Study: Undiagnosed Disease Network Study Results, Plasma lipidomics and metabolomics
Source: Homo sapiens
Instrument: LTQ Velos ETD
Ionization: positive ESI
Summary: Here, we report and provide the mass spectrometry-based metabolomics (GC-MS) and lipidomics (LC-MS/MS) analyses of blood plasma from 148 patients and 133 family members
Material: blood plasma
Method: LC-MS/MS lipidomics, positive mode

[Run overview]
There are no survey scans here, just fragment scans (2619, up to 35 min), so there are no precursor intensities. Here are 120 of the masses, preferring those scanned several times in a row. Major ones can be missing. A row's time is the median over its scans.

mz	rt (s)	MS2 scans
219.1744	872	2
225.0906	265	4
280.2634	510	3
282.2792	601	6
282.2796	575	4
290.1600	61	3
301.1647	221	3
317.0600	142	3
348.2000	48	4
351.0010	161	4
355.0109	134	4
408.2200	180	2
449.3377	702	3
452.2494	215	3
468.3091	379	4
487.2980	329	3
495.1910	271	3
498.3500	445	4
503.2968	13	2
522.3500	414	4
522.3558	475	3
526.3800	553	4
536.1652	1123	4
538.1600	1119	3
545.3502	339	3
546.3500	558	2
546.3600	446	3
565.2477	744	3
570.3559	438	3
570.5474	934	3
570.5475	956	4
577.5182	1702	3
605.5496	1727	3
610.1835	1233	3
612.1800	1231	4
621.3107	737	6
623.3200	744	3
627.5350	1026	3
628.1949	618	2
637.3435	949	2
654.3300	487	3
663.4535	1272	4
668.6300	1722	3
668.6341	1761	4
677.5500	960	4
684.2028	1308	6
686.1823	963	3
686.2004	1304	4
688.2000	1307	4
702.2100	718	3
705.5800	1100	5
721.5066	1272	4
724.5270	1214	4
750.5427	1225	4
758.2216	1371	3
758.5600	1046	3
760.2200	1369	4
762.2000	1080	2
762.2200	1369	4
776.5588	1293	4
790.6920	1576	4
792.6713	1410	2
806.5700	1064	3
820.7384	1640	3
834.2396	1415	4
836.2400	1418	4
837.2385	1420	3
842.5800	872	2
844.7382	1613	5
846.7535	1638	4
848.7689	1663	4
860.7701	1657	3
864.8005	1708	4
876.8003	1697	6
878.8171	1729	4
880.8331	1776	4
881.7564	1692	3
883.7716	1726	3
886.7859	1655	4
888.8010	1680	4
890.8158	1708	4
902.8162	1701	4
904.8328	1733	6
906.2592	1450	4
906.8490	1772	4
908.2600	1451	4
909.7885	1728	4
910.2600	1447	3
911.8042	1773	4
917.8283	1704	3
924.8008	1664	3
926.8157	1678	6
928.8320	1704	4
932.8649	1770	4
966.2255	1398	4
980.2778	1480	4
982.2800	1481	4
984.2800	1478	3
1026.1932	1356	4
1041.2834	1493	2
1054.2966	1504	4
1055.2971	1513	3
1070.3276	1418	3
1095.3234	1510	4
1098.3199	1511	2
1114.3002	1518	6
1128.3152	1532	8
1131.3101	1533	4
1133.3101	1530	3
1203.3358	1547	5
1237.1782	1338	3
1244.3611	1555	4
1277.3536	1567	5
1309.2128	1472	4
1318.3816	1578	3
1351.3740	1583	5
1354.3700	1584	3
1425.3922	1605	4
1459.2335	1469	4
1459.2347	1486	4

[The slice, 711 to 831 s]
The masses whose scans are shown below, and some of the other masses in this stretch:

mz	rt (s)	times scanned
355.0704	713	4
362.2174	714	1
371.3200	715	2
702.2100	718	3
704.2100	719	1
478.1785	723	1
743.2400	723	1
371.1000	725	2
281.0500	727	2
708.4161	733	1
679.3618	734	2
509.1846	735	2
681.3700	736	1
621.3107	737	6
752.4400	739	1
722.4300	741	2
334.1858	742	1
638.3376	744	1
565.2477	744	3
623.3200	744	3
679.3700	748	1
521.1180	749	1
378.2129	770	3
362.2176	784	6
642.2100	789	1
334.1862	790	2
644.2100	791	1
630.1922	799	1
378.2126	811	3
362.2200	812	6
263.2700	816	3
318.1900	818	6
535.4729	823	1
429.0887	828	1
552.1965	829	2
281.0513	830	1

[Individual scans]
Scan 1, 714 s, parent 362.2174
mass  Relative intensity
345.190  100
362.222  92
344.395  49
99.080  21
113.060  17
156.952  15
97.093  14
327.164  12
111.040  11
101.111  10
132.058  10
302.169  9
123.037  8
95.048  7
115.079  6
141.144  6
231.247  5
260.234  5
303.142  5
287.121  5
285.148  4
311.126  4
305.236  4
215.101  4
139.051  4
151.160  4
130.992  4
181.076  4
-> C17H32NO7+; most likely C17H28O7 as [M+NH4]+. No structure assigned. This scan alone may not settle the call.
Peak assignments: 95.048 = C6H7O+; 99.080 = C6H11O+; 113.060 = C6H9O2+; 345.190 = C17H29O7+; 362.222 = C17H32NO7+ precursor

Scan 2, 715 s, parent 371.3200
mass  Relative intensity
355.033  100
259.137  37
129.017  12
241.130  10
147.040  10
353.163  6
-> Reads as siloxane background ion. This scan alone may not settle the call.

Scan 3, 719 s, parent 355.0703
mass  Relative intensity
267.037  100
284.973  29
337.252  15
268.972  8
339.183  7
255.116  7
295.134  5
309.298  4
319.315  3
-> Reads as siloxane background ion. This scan alone may not settle the call.

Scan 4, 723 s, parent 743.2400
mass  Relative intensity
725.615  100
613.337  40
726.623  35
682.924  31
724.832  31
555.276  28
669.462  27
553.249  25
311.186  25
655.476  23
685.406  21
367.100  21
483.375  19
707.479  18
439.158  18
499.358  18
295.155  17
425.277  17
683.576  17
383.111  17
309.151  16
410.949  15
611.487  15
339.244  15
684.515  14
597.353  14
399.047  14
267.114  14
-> Ion formula probably C33H43O19+. This scan alone may not settle the call.

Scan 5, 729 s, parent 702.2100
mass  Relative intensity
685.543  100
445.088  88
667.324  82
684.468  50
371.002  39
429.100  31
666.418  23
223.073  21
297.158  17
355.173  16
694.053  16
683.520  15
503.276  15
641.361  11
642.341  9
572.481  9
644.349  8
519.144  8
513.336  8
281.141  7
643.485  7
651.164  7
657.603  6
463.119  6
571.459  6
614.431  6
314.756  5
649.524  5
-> Reads as siloxane background ion. This scan alone may not settle the call.

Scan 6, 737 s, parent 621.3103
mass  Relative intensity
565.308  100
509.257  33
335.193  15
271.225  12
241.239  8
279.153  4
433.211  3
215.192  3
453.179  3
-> The ion is C33H51O7P2+. This scan alone may not settle the call.

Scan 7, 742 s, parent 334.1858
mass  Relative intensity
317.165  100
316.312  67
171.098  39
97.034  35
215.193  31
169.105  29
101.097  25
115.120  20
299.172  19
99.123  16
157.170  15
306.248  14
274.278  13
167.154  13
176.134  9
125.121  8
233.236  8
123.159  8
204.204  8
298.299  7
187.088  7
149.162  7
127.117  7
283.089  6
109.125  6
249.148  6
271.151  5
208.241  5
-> By mass alone: 167.154 C10H19N2+, 157.170 C9H21N2+, 101.097 C6H13O+. No formula scored well. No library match.

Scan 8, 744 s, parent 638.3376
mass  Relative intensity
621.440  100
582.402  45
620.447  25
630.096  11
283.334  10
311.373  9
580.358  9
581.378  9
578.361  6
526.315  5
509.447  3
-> Ion formula probably C33H54NO7P2+. Another ion of the same compound would help confirm this. Some main peaks are unassigned, so the spectrum may be mixed.

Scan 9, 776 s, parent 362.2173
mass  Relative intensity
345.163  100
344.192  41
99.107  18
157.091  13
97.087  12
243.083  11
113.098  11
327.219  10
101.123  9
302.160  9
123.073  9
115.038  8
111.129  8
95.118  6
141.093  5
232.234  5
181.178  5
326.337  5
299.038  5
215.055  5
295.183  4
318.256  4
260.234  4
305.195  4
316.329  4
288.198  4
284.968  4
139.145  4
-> The ion is C17H32NO7+. This scan alone may not settle the call.

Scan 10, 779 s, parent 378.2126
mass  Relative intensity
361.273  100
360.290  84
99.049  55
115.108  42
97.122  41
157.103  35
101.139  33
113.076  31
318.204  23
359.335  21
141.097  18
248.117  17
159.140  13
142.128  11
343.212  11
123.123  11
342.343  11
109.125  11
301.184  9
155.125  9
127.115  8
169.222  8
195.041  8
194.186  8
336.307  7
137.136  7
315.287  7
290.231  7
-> The ion is C17H32NO8+. This scan alone may not settle the call.

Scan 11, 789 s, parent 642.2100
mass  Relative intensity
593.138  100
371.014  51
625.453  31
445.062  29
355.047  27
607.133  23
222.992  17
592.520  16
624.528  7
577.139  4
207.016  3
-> Reads as siloxane background ion. This scan alone may not settle the call.

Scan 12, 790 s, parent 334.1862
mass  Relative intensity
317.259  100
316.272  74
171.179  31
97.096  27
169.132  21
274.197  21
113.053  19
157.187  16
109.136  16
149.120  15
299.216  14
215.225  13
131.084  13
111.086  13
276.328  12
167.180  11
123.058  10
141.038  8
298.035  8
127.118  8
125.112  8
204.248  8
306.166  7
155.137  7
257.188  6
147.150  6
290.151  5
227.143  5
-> The ion is C15H28NO7+. This scan alone may not settle the call.

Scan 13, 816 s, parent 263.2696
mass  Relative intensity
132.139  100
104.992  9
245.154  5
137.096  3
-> Ion formula probably C14H35N2O2+.
Peak assignments: 132.139 = C7H18NO+

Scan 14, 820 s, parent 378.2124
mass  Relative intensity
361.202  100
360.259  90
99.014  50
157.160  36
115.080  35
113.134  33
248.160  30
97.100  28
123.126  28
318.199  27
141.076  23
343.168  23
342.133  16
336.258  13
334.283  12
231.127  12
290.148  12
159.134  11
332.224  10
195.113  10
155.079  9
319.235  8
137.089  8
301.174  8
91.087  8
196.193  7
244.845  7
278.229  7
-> Ion formula probably C17H32NO8+. This scan alone may not settle the call.

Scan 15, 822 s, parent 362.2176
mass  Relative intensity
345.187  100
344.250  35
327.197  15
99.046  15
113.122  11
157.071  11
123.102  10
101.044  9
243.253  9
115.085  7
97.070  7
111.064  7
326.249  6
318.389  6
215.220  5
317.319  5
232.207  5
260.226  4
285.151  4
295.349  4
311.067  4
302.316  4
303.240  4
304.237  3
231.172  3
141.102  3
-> The ion is C17H32NO7+. This scan alone may not settle the call.

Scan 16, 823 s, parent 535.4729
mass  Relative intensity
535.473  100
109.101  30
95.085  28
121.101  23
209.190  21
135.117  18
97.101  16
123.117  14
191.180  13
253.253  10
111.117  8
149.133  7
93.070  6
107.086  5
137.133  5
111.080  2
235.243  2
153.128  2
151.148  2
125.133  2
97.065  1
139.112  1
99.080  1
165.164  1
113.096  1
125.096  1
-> Ion formula probably C34H63O4+.
Peak assignments: 93.070 = C7H9+; 95.085 = C7H11+; 97.065 = C6H9O+; 97.101 = C7H13+; 99.080 = C6H11O+; 107.086 = C8H11+; 109.101 = C8H13+; 111.080 = C7H11O+; 111.117 = C8H15+; 121.101 = C9H13+; 123.117 = C9H15+; 125.133 = C9H17+; 135.117 = C10H15+; 137.133 = C10H17+; 139.112 = C9H15O+; 149.133 = C11H17+; 151.148 = C11H19+; 153.128 = C10H17O+; 165.164 = C12H21+; 191.180 = C14H23+; 209.190 = C14H25O+; 235.243 = C17H31+; 253.253 = C17H33O+; 535.473 = C34H63O4+ precursor

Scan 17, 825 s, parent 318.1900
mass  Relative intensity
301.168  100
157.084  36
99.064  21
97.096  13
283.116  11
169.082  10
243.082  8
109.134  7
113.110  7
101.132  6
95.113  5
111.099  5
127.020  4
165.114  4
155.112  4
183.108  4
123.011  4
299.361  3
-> The ion is C15H28NO6+. This scan alone may not settle the call.

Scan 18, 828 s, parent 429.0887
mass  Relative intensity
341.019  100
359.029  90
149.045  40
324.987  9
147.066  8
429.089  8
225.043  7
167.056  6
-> Reads as siloxane background ion.

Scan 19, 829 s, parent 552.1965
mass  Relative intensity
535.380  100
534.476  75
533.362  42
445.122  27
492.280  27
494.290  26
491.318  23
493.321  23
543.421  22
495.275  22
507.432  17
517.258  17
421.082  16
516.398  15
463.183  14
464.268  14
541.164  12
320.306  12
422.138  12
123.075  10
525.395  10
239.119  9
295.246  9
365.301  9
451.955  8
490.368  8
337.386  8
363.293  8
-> Reads as siloxane background ion. This scan alone may not settle the call.

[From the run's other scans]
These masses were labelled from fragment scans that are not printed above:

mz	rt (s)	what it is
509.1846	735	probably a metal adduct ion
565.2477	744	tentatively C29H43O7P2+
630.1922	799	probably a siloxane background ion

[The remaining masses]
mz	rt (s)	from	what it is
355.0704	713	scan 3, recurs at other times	probably a siloxane background ion (perhaps background, or a peak's tail)
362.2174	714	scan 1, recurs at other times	probably C17H28O7 [M+NH4]+ (perhaps background, or a peak's tail)
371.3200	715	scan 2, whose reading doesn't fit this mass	unassigned
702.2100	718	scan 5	probably a siloxane background ion
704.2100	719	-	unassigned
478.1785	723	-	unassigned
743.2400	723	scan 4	tentatively C33H43O19+
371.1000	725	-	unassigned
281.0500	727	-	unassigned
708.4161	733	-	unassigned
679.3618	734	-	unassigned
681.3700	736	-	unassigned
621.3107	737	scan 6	probably C33H51O7P2+
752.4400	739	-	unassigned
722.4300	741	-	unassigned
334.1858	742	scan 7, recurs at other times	unassigned (perhaps background, or a peak's tail)
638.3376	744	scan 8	tentatively C33H54NO7P2+ (the spectrum may be mixed)
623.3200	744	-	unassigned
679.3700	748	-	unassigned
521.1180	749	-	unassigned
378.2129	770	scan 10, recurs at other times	probably C17H32NO8+ (perhaps background, or a peak's tail)
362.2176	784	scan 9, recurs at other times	probably C17H32NO7+ (perhaps background, or a peak's tail)
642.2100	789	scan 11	probably a siloxane background ion
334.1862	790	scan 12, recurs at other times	probably C15H28NO7+ (perhaps background, or a peak's tail)
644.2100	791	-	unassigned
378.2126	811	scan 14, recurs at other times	tentatively C17H32NO8+ (perhaps background, or a peak's tail)
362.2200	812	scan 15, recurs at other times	probably C17H32NO7+ (perhaps background, or a peak's tail)
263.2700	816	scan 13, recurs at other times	tentatively C14H35N2O2+ (perhaps background, or a peak's tail)
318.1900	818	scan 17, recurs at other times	probably C15H28NO6+ (perhaps background, or a peak's tail)
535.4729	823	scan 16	tentatively C34H63O4+
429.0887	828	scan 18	probably a siloxane background ion
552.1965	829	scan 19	probably a siloxane background ion
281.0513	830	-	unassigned